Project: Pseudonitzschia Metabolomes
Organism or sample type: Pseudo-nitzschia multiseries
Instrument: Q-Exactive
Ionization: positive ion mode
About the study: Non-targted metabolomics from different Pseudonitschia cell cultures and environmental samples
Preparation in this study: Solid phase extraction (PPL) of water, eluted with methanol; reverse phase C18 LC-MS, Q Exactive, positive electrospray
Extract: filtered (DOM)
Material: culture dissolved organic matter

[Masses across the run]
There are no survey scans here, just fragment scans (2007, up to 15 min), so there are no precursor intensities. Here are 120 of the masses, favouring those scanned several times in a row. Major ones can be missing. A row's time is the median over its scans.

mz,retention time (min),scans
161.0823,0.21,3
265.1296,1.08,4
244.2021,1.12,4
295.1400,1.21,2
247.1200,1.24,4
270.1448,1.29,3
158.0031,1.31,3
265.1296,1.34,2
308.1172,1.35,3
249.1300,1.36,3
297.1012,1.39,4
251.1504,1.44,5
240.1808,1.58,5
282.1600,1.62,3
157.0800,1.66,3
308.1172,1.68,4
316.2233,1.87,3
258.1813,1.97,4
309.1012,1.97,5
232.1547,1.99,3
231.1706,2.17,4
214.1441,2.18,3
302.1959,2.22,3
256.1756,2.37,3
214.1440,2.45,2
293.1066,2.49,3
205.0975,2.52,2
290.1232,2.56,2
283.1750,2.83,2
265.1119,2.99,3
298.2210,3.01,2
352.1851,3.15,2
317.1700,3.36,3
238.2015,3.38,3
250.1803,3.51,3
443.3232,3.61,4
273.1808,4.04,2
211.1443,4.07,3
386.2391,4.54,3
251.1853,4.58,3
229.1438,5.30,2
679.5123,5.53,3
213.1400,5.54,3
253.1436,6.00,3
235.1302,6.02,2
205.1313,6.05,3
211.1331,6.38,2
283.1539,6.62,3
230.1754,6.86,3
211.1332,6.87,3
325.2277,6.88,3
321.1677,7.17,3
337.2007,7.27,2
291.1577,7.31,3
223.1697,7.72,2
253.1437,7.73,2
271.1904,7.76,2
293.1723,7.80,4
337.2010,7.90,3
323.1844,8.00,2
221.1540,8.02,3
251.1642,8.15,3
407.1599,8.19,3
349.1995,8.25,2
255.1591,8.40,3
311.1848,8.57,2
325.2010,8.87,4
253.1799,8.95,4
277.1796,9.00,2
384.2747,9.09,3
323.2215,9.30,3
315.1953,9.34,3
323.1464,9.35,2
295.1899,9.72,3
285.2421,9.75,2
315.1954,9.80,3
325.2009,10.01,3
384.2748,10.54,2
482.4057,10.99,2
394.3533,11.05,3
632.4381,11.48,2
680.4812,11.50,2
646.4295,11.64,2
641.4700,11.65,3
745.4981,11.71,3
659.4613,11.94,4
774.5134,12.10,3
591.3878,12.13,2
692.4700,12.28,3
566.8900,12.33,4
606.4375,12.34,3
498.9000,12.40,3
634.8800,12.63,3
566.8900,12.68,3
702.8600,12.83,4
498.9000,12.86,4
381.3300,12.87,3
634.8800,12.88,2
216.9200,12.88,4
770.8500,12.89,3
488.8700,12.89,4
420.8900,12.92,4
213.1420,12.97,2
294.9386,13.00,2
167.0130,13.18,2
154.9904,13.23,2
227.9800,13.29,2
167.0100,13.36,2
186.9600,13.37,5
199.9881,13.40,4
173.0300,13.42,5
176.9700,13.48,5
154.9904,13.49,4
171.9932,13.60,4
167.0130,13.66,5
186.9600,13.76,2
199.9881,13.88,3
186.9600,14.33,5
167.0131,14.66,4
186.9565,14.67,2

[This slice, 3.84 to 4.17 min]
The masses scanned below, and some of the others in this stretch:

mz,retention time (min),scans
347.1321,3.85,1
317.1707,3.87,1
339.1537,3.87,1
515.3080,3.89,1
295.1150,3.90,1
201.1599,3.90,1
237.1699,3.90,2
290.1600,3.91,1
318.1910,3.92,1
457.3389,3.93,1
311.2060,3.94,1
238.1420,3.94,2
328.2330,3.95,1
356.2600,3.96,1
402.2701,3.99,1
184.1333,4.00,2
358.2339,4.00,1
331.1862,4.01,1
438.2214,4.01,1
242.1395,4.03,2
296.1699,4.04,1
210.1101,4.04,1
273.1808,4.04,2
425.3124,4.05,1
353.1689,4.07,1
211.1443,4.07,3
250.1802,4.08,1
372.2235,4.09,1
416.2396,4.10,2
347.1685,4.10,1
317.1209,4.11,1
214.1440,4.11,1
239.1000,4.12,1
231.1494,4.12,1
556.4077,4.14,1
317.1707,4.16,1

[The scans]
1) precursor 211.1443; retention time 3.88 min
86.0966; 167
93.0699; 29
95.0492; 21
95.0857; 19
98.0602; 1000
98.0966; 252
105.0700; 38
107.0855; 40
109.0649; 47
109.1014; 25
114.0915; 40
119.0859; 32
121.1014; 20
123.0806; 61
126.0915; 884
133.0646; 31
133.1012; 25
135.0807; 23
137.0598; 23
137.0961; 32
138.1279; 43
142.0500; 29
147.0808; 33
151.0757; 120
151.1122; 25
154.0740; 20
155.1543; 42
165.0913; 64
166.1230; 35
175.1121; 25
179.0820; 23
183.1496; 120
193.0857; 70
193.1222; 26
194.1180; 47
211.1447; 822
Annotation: The ion is C11H19N2O2+. (p = 1.00).
Assigned peaks: m/z 86.0966 C5H12N+; m/z 98.0602 C5H8NO+; m/z 98.0966 C6H12N+; m/z 109.0649 C7H9O+; m/z 123.0806 C8H11O+ (loss of C3H8N2O); m/z 126.0915 C7H12NO+ (loss of C4H7NO); m/z 138.1279 C9H16N+ (loss of C2H3NO2); m/z 151.0757 C9H11O2+ (loss of C2H8N2); m/z 155.1543 C9H19N2+ (loss of C2O2); m/z 165.0913 C10H13O2+ (loss of CH6N2); m/z 183.1496 C10H19N2O+ (loss of CO); m/z 194.1180 C11H16NO2+ (loss of NH3); m/z 211.1447 C11H19N2O2+ precursor

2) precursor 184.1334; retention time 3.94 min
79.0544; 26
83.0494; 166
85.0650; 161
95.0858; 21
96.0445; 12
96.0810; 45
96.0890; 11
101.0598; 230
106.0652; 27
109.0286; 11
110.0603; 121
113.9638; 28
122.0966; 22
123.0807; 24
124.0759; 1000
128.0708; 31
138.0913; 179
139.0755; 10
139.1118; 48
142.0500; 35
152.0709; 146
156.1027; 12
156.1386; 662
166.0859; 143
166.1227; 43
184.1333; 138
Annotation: The ion is C10H18NO2+. (p = 0.99).
Assigned peaks: m/z 83.0494 C5H7O+; m/z 85.0650 C5H9O+ (loss of C5H9NO); m/z 96.0810 C6H10N+ (loss of C4H8O2); m/z 101.0598 C5H9O2+ (loss of C5H9N); m/z 110.0603 C6H8NO+ (loss of C4H10O); m/z 124.0759 C7H10NO+ (loss of C3H8O); m/z 138.0913 C8H12NO+ (loss of C2H6O); m/z 139.1118 C9H15O+ (loss of CH3NO); m/z 156.1386 C9H18NO+ (loss of CO); m/z 166.1227 C10H16NO+ (loss of H2O); m/z 184.1333 C10H18NO2+ precursor

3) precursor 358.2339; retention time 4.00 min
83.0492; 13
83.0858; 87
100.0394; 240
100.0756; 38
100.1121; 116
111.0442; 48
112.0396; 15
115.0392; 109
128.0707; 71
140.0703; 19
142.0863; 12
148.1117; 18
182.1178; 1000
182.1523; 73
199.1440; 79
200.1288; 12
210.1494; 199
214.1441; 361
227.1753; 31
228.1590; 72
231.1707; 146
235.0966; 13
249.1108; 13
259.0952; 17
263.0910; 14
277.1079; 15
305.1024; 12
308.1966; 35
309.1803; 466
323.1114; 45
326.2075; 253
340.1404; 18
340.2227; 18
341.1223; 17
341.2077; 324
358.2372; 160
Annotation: Ion C17H32N3O5+, likely [M+H]+ of C17H31N3O5; structure open. (p = 0.94).
Assigned peaks: m/z 83.0858 C6H11+; m/z 100.0394 C4H6NO2+; m/z 100.1121 C6H14N+; m/z 111.0442 C6H7O2+; m/z 115.0392 C5H7O3+; m/z 128.0707 C6H10NO2+; m/z 182.1178 C10H16NO2+; m/z 199.1440 C10H19N2O2+; m/z 210.1494 C12H20NO2+; m/z 214.1441 C11H20NO3+; m/z 228.1590 C12H22NO3+; m/z 231.1707 C11H23N2O3+; m/z 309.1803 C16H25N2O4+; m/z 326.2075 C16H28N3O4+ (loss of CH4O); m/z 341.2077 C17H29N2O5+ (loss of NH3); m/z 358.2372 C17H32N3O5+ precursor

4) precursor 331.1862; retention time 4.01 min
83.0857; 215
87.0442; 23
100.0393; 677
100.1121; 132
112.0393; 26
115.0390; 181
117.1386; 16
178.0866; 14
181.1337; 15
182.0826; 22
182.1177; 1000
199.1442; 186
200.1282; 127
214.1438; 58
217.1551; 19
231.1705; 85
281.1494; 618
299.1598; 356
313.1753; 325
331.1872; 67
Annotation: Ion C15H27N2O6+, likely [M+H]+ of C15H26N2O6; structure open. (p = 1.00).
Assigned peaks: m/z 83.0857 C6H11+; m/z 100.0393 C4H6NO2+; m/z 100.1121 C6H14N+; m/z 115.0390 C5H7O3+; m/z 182.1177 C10H16NO2+; m/z 199.1442 C10H19N2O2+; m/z 200.1282 C10H18NO3+; m/z 214.1438 C11H20NO3+; m/z 231.1705 C11H23N2O3+; m/z 281.1494 C14H21N2O4+; m/z 299.1598 C14H23N2O5+ (loss of CH4O); m/z 313.1753 C15H25N2O5+ (loss of H2O); m/z 331.1872 C15H27N2O6+ precursor

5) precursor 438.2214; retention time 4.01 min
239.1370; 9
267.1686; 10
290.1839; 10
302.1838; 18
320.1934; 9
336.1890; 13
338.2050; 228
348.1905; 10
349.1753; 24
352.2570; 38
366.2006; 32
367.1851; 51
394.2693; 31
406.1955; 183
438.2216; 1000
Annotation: Ion C19H33N3NaO7+, likely [M+Na]+ of C19H33N3O7; structure open. (p = 0.81).
Assigned peaks: m/z 267.1686 C12H24N2NaO3+; m/z 290.1839 C14H25N3NaO2+; m/z 302.1838 C15H25N3NaO2+; m/z 336.1890 C15H27N3NaO4+; m/z 338.2050 C15H29N3NaO4+; m/z 348.1905 C16H27N3NaO4+ (loss of C3H6O3); m/z 349.1753 C18H25N2O5+; m/z 366.2006 C16H29N3NaO5+ (loss of C3H4O2); m/z 367.1851 C16H28N2NaO6+ (loss of C3H5NO); m/z 406.1955 C18H29N3NaO6+ (loss of CH4O); m/z 438.2216 C19H33N3NaO7+ precursor

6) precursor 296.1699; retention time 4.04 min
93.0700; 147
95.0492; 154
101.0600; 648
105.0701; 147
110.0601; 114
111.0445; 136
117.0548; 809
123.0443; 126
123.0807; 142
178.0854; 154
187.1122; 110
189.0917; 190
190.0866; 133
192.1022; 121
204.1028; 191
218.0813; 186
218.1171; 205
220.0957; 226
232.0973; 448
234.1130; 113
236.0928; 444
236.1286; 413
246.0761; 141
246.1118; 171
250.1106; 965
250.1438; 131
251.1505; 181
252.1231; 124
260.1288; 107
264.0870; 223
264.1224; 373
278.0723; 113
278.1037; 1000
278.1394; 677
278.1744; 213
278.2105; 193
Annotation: By mass alone: 123.0807 C8H11O+, 123.0443 C7H7O2+, 117.0548 C5H9O3+, 111.0445 C6H7O2+, 105.0701 C8H9+, 101.0600 C5H9O2+, 95.0492 C6H7O+, 93.0700 C7H9+. No confident formula. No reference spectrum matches.

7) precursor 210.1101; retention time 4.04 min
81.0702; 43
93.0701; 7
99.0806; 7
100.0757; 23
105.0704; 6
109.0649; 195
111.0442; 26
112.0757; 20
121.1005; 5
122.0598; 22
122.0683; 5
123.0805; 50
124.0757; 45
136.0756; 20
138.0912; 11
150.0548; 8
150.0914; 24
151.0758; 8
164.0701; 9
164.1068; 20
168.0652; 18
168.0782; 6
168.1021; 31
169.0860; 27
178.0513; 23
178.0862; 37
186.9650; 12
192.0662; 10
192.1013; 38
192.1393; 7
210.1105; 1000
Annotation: The ion is C9H17NNaO3+. Another ion of the same compound would help confirm this. (p = 0.96).
Assigned peaks: m/z 81.0702 C6H9+; m/z 100.0757 C5H10NO+; m/z 109.0649 C7H9O+; m/z 111.0442 C6H7O2+; m/z 112.0757 C6H10NO+ (loss of C3H7NaO2); m/z 122.0598 C7H8NO+; m/z 123.0805 C8H11O+; m/z 124.0757 C7H10NO+; m/z 136.0756 C8H10NO+; m/z 138.0912 C8H12NO+; m/z 150.0914 C9H12NO+; m/z 168.1021 C9H14NO2+; m/z 169.0860 C9H13O3+; m/z 210.1105 C9H17NNaO3+ precursor

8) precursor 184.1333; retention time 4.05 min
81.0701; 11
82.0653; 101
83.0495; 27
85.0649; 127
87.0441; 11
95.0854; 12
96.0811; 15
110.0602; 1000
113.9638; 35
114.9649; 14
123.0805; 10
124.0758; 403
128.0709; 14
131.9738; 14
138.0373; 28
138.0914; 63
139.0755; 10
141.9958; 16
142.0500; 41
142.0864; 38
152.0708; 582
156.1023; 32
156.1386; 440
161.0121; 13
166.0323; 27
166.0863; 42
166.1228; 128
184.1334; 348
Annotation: The ion is C10H18NO2+. (p = 1.00).
Assigned peaks: m/z 82.0653 C5H8N+; m/z 85.0649 C5H9O+ (loss of C5H9NO); m/z 110.0602 C6H8NO+ (loss of C4H10O); m/z 124.0758 C7H10NO+ (loss of C3H8O); m/z 138.0914 C8H12NO+ (loss of C2H6O); m/z 156.1386 C9H18NO+ (loss of CO); m/z 166.1228 C10H16NO+ (loss of H2O); m/z 184.1334 C10H18NO2+ precursor

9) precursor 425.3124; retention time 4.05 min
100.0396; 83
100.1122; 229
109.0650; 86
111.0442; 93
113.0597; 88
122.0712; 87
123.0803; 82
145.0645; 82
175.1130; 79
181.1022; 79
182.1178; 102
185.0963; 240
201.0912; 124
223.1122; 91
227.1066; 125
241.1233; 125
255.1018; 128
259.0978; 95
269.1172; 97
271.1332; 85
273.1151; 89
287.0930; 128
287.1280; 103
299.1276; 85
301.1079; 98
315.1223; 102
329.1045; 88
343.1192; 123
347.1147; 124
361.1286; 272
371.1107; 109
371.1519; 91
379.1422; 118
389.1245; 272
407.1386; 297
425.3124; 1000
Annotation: The ion is C22H41N4O4+. This scan alone may not settle the call.

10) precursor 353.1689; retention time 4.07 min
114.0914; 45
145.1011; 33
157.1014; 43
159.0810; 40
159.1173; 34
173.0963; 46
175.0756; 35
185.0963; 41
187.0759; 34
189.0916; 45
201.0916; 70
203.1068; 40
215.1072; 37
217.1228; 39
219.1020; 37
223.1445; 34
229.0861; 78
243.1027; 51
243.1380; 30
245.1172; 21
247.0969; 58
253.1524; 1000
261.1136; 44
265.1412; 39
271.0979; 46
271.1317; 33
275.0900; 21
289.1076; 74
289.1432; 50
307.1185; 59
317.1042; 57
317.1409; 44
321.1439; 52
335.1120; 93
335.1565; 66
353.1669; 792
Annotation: Appears at about the same time as scan 4, and together they fit one molecule, C15H26N2O6, as [M+H]+ there and [M+Na]+ here. The ion is then C15H26N2NaO6+.
Assigned peaks: m/z 114.0914 C6H12NO+; m/z 157.1014 C12H13+; m/z 173.0963 C12H13O+; m/z 185.0963 C13H13O+; m/z 189.0916 C12H13O2+; m/z 201.0916 C13H13O2+; m/z 229.0861 C14H13O3+; m/z 247.0969 C14H15O4+; m/z 253.1524 C11H22N2NaO3+; m/z 353.1669 C15H26N2NaO6+ precursor

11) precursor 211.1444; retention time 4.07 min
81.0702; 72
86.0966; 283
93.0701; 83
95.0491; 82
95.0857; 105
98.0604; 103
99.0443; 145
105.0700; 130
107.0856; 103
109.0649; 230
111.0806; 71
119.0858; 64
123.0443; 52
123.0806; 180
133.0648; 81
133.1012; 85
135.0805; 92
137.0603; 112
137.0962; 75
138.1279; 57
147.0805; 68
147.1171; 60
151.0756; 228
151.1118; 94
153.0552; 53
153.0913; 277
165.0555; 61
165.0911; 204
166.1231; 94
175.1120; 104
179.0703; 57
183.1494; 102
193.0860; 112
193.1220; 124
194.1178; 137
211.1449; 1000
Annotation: The ion is C11H19N2O2+. (p = 1.00).
Assigned peaks: m/z 81.0702 C6H9+; m/z 86.0966 C5H12N+; m/z 93.0701 C7H9+; m/z 95.0491 C6H7O+; m/z 95.0857 C7H11+; m/z 98.0604 C5H8NO+; m/z 99.0443 C5H7O2+; m/z 105.0700 C8H9+; m/z 107.0856 C8H11+; m/z 109.0649 C7H9O+; m/z 111.0806 C7H11O+; m/z 119.0858 C9H11+ (loss of C2H8N2O2); m/z 123.0443 C7H7O2+ (loss of C4H12N2); m/z 123.0806 C8H11O+ (loss of C3H8N2O); m/z 133.0648 C9H9O+; m/z 133.1012 C10H13+ (loss of CH6N2O2); m/z 135.0805 C9H11O+ (loss of C2H8N2O); m/z 137.0603 C8H9O2+ (loss of C3H10N2); m/z 137.0962 C9H13O+ (loss of C2H6N2O); m/z 138.1279 C9H16N+ (loss of C2H3NO2); m/z 147.0805 C10H11O+; m/z 151.0756 C9H11O2+ (loss of C2H8N2); m/z 151.1118 C10H15O+ (loss of CH4N2O); m/z 153.0913 C9H13O2+ (loss of C2H6N2); m/z 165.0911 C10H13O2+ (loss of CH6N2); m/z 166.1231 C10H16NO+ (loss of CH3NO); m/z 183.1494 C10H19N2O+ (loss of CO); m/z 194.1178 C11H16NO2+ (loss of NH3); m/z 211.1449 C11H19N2O2+ precursor

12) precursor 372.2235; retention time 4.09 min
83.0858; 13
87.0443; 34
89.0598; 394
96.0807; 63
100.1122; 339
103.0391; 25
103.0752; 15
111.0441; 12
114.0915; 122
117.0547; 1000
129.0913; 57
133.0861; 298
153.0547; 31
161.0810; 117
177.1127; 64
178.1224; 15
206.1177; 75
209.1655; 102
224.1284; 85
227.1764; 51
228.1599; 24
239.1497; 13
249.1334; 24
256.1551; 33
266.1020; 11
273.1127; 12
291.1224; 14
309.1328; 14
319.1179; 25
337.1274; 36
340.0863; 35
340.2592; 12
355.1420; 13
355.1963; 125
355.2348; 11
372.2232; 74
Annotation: The ion is C15H34NO9+. (p = 1.00). Likely class: Carboxylic acids and derivatives.
Assigned peaks: m/z 89.0598 C4H9O2+; m/z 117.0547 C5H9O3+; m/z 129.0913 C7H13O2+; m/z 133.0861 C6H13O3+; m/z 161.0810 C7H13O4+; m/z 177.1127 C8H17O4+; m/z 224.1284 C12H18NO3+; m/z 355.1963 C15H31O9+ (loss of NH3); m/z 372.2232 C15H34NO9+ precursor

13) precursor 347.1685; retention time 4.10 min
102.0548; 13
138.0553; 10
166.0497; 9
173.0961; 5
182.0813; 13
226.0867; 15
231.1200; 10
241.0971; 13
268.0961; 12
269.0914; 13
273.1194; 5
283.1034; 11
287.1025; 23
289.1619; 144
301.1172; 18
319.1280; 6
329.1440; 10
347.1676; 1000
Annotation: Ion C14H28NaO8+, likely [M+Na]+ of C14H28O8; structure open. Another ion of the same compound would help confirm this. (p = 0.73).
Assigned peaks: m/z 231.1200 C9H20NaO5+; m/z 289.1619 C12H26NaO6+ (loss of C2H2O2); m/z 347.1676 C14H28NaO8+ precursor

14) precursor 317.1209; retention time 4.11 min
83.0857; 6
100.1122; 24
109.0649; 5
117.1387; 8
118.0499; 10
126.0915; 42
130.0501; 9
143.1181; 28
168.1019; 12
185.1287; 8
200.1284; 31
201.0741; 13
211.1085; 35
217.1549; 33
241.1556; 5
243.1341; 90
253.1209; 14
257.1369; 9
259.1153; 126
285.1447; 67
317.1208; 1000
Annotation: Best ion formula, uncertain: C12H22NaO8+. This scan alone may not settle the call.

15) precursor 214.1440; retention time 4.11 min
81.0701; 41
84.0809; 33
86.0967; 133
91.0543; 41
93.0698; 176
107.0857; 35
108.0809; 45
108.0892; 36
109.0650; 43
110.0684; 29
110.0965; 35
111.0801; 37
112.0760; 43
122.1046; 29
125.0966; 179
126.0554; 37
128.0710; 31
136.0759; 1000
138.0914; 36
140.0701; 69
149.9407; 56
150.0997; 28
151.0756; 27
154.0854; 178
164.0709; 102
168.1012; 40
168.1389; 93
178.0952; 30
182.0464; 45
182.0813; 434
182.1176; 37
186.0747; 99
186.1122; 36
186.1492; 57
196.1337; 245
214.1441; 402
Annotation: Ion C11H20NO3+, likely [M+H]+ of C11H19NO3; structure open. (p = 0.76).
Assigned peaks: m/z 81.0701 C6H9+; m/z 86.0967 C5H12N+; m/z 91.0543 C7H7+; m/z 93.0698 C7H9+; m/z 108.0809 C7H10N+; m/z 109.0650 C7H9O+; m/z 112.0760 C6H10NO+; m/z 125.0966 C8H13O+ (loss of C3H7NO2); m/z 136.0759 C8H10NO+; m/z 140.0701 C7H10NO2+ (loss of C4H10O); m/z 168.1012 C9H14NO2+ (loss of C2H6O); m/z 168.1389 C10H18NO+ (loss of CH2O2); m/z 186.1492 C10H20NO2+ (loss of CO); m/z 196.1337 C11H18NO2+ (loss of H2O); m/z 214.1441 C11H20NO3+ precursor

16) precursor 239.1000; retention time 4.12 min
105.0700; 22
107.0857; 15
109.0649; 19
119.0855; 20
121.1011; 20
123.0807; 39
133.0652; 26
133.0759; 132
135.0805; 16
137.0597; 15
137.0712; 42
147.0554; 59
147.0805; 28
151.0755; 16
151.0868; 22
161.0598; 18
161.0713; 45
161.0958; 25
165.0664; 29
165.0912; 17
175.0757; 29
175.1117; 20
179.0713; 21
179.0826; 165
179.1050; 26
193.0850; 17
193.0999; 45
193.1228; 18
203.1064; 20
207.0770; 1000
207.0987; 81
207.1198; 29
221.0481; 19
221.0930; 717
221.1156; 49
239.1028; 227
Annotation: Ion C11H15N2O4+, likely [M+H]+ of C11H14N2O4; structure open. (p = 0.82).
Assigned peaks: m/z 133.0759 C8H9N2+; m/z 137.0712 C7H9N2O+; m/z 147.0554 C8H7N2O+ (loss of C3H8O3); m/z 161.0713 C9H9N2O+ (loss of C2H6O3); m/z 179.0826 C9H11N2O2+ (loss of C2H4O2); m/z 207.0770 C10H11N2O3+ (loss of CH4O); m/z 221.0930 C11H13N2O3+ (loss of H2O); m/z 239.1028 C11H15N2O4+ precursor

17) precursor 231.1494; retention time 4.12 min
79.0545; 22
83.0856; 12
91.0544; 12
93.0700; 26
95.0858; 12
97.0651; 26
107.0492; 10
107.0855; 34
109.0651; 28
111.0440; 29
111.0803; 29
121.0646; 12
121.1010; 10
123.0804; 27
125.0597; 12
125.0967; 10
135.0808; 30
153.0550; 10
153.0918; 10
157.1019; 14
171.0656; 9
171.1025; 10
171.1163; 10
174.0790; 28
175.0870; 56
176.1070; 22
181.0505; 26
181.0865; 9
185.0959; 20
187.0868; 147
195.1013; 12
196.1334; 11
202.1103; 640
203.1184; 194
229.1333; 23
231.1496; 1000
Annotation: Ion C14H19N2O+, likely [M+H]+ of C14H18N2O; structure open. (p = 0.95).
Assigned peaks: m/z 93.0700 C7H9+; m/z 97.0651 C6H9O+; m/z 107.0855 C8H11+; m/z 109.0651 C7H9O+; m/z 111.0803 C7H11O+; m/z 123.0804 C8H11O+; m/z 135.0808 C9H11O+ (loss of C5H8N2); m/z 175.0870 C10H11N2O+ (loss of C4H8); m/z 187.0868 C11H11N2O+ (loss of C3H8); m/z 202.1103 C12H14N2O+•; m/z 203.1184 C12H15N2O+ (loss of C2H4); m/z 231.1496 C14H19N2O+ precursor

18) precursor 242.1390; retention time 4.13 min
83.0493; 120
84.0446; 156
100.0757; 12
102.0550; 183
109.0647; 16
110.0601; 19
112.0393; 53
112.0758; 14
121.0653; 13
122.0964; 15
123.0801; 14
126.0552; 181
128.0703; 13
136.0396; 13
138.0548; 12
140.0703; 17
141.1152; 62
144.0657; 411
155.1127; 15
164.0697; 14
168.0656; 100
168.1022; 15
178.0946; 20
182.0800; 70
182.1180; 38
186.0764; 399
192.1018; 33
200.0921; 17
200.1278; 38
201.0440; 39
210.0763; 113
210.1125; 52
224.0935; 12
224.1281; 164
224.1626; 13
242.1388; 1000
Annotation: Ion C12H20NO4+, likely [M+H]+ of C12H19NO4; structure open. (p = 0.87).
Assigned peaks: m/z 83.0493 C5H7O+; m/z 84.0446 C4H6NO+; m/z 102.0550 C4H8NO2+; m/z 110.0601 C6H8NO+; m/z 112.0393 C5H6NO2+; m/z 126.0552 C6H8NO2+; m/z 140.0703 C7H10NO2+; m/z 144.0657 C6H10NO3+ (loss of C6H10O); m/z 168.0656 C8H10NO3+ (loss of C4H10O); m/z 182.1180 C10H16NO2+ (loss of C2H4O2); m/z 186.0764 C8H12NO4+ (loss of C4H8); m/z 192.1018 C11H14NO2+; m/z 200.0921 C9H14NO4+ (loss of C3H6); m/z 200.1278 C10H18NO3+ (loss of C2H2O); m/z 210.1125 C11H16NO3+ (loss of CH4O); m/z 224.1281 C12H18NO3+ (loss of H2O); m/z 242.1388 C12H20NO4+ precursor

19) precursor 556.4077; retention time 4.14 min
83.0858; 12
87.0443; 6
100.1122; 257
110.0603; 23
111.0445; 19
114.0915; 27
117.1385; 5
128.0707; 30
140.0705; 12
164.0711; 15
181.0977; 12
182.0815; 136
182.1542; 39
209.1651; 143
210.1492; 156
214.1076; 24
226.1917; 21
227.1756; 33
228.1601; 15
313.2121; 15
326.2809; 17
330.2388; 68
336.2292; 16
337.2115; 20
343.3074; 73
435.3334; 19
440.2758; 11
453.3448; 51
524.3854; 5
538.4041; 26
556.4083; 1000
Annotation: Ion C28H54N5O6+, likely [M+H]+ of C28H53N5O6; structure open. (p = 0.99). Likely class: Carboxylic acids and derivatives.
Assigned peaks: m/z 83.0858 C6H11+; m/z 100.1122 C6H14N+; m/z 110.0603 C6H8NO+; m/z 111.0445 C6H7O2+; m/z 114.0915 C6H12NO+; m/z 128.0707 C6H10NO2+; m/z 140.0705 C7H10NO2+; m/z 164.0711 C9H10NO2+; m/z 181.0977 C9H13N2O2+; m/z 182.0815 C9H12NO3+; m/z 182.1542 C11H20NO+; m/z 209.1651 C12H21N2O+; m/z 210.1492 C12H20NO2+; m/z 214.1076 C10H16NO4+; m/z 226.1917 C12H24N3O+; m/z 227.1756 C12H23N2O2+; m/z 228.1601 C12H22NO3+; m/z 313.2121 C16H29N2O4+; m/z 326.2809 C18H36N3O2+; m/z 330.2388 C16H32N3O4+; m/z 336.2292 C18H30N3O3+; m/z 343.3074 C18H39N4O2+; m/z 435.3334 C24H43N4O3+; m/z 440.2758 C22H38N3O6+; m/z 453.3448 C24H45N4O4+; m/z 556.4083 C28H54N5O6+ precursor

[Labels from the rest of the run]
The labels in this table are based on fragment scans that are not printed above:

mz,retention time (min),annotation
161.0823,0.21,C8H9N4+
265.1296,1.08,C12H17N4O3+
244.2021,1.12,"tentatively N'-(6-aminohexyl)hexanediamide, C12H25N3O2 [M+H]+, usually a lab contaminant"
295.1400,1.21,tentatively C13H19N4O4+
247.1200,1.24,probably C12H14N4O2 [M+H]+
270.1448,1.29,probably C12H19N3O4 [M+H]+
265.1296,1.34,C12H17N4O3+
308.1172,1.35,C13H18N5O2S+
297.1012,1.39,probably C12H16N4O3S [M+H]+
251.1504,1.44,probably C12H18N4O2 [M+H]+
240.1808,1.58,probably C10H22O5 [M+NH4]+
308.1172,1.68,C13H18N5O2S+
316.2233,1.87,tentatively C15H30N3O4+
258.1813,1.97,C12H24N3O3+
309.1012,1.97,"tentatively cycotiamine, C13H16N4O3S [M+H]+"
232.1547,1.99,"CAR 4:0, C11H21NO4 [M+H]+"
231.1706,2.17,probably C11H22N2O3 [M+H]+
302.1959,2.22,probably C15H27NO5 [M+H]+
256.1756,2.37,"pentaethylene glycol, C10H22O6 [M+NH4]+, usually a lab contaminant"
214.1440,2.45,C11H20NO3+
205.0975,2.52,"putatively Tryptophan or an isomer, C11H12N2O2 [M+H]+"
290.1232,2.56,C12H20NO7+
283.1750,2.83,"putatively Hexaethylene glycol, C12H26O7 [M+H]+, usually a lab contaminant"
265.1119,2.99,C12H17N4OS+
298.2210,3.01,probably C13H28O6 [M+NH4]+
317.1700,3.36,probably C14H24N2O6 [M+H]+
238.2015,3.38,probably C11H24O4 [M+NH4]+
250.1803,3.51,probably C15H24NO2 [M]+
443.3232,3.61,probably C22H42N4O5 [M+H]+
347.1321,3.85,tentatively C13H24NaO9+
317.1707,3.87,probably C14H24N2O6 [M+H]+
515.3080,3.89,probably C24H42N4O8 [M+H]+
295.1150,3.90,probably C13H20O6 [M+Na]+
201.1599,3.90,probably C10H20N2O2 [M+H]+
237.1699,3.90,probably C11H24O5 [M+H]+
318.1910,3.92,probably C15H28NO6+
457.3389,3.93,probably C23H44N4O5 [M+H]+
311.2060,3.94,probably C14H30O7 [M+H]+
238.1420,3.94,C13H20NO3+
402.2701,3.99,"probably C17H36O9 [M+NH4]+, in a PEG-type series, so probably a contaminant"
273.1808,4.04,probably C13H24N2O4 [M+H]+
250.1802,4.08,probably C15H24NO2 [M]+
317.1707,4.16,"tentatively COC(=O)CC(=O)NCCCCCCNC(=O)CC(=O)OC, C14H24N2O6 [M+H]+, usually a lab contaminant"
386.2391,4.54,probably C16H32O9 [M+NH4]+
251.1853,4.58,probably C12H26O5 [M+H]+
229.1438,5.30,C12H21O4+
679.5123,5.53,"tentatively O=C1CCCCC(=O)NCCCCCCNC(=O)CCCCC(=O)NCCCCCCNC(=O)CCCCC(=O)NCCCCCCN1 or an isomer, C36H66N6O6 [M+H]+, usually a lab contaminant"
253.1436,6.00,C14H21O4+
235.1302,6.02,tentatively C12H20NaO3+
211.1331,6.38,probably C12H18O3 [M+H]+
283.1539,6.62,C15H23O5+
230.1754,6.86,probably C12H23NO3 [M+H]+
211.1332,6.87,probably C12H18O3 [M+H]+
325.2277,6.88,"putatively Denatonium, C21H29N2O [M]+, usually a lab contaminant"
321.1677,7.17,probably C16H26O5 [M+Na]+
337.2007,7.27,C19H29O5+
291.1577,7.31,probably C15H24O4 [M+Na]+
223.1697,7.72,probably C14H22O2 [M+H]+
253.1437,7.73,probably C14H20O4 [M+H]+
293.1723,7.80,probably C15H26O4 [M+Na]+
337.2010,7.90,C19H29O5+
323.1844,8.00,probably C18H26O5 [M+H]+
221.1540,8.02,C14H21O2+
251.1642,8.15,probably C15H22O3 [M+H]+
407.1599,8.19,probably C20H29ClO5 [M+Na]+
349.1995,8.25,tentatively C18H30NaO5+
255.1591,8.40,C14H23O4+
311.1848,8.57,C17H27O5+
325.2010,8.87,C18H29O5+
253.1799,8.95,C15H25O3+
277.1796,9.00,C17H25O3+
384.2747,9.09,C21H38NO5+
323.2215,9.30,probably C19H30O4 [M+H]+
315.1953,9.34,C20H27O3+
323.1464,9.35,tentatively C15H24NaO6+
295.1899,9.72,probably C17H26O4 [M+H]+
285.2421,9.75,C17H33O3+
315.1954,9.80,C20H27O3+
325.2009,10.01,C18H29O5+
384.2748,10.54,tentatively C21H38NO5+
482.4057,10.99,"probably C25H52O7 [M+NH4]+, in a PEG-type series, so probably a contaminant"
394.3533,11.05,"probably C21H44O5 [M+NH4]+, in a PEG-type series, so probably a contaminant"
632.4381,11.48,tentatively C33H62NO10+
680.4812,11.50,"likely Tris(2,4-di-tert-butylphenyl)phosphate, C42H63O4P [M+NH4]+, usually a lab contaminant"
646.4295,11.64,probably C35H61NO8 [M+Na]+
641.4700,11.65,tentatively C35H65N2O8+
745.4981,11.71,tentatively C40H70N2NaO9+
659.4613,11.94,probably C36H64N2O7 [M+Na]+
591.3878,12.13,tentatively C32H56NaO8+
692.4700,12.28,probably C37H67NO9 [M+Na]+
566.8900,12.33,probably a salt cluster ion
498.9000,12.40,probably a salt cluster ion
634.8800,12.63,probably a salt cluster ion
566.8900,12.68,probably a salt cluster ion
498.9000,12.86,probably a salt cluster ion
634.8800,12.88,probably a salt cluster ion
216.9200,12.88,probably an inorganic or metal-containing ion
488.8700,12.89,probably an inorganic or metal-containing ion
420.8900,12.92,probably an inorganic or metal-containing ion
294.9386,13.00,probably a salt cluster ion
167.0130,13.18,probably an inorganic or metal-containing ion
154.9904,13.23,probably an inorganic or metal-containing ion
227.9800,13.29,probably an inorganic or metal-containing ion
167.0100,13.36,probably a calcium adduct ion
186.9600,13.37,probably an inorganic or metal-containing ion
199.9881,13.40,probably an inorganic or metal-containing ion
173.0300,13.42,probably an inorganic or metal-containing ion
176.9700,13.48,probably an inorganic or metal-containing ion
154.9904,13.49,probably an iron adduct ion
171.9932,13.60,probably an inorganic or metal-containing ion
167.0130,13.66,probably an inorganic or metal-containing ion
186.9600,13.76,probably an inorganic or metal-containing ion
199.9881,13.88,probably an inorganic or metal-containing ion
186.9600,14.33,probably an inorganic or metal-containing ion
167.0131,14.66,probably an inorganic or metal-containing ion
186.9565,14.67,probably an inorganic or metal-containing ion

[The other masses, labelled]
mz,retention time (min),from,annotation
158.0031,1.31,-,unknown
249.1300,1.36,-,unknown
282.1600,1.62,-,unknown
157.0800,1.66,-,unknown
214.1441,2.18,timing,probably [M+H-NH3]+ of the molecule that gives 231.1706 (C11H22N2O3)
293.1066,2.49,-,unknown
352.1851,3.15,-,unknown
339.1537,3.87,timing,probably [M+Na]+ of the molecule that gives 317.1707 (C14H24N2O6)
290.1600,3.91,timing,probably [M+NH4]+ of the molecule that gives 295.1150 (C13H20O6)
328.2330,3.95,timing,probably [M+NH4]+ of the molecule that gives 311.2060 (C14H30O7)
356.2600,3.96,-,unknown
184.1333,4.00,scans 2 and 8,C10H18NO2+
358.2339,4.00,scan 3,probably C17H31N3O5 [M+H]+
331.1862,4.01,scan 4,probably C15H26N2O6 [M+H]+
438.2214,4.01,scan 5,probably C19H33N3O7 [M+Na]+
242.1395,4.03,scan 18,probably C12H19NO4 [M+H]+
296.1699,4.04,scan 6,unknown
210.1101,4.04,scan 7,probably C9H17NNaO3+
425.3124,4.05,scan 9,probably C22H41N4O4+
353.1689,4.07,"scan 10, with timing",probably [M+Na]+ of the molecule that gives 331.1862 (C15H26N2O6)
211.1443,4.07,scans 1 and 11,C11H19N2O2+
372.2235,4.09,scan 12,C15H34NO9+
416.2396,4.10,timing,probably [M+H]+ of the molecule that gives 438.2214 (C19H33N3O7)
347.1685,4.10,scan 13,probably C14H28O8 [M+Na]+
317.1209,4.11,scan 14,tentatively C12H22NaO8+
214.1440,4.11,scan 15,probably C11H19NO3 [M+H]+
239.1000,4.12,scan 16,probably C11H14N2O4 [M+H]+
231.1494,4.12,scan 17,probably C14H18N2O [M+H]+
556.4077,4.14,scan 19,probably C28H53N5O6 [M+H]+
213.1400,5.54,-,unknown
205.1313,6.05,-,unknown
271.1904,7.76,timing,probably [M+H]+ of the molecule that gives 293.1723 (C15H26O4)
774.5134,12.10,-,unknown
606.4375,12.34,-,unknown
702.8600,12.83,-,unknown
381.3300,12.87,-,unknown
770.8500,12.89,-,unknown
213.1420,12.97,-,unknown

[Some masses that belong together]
- At 2.17 min, 2 masses probably come from one molecule, C11H22N2O3: 231.1706 [M+H]+ and 214.1441 [M+H-NH3]+.
- At 3.87 min, 2 masses probably come from one molecule, C14H24N2O6: 317.1707 [M+H]+ and 339.1537 [M+Na]+.
- At 3.90 min, 2 masses probably come from one molecule, C13H20O6: 295.1150 [M+Na]+ and 290.1600 [M+NH4]+.
- At 3.94 min, 2 masses probably come from one molecule, C14H30O7: 311.2060 [M+H]+ and 328.2330 [M+NH4]+.
- At 4.01 min, 2 masses probably come from one molecule, C15H26N2O6: 331.1862 [M+H]+ and 353.1689 [M+Na]+.
- At 4.01 min, 2 masses probably come from one molecule, C19H33N3O7: 438.2214 [M+Na]+ and 416.2396 [M+H]+.
- At 7.80 min, 2 masses probably come from one molecule, C15H26O4: 293.1723 [M+Na]+ and 271.1904 [M+H]+.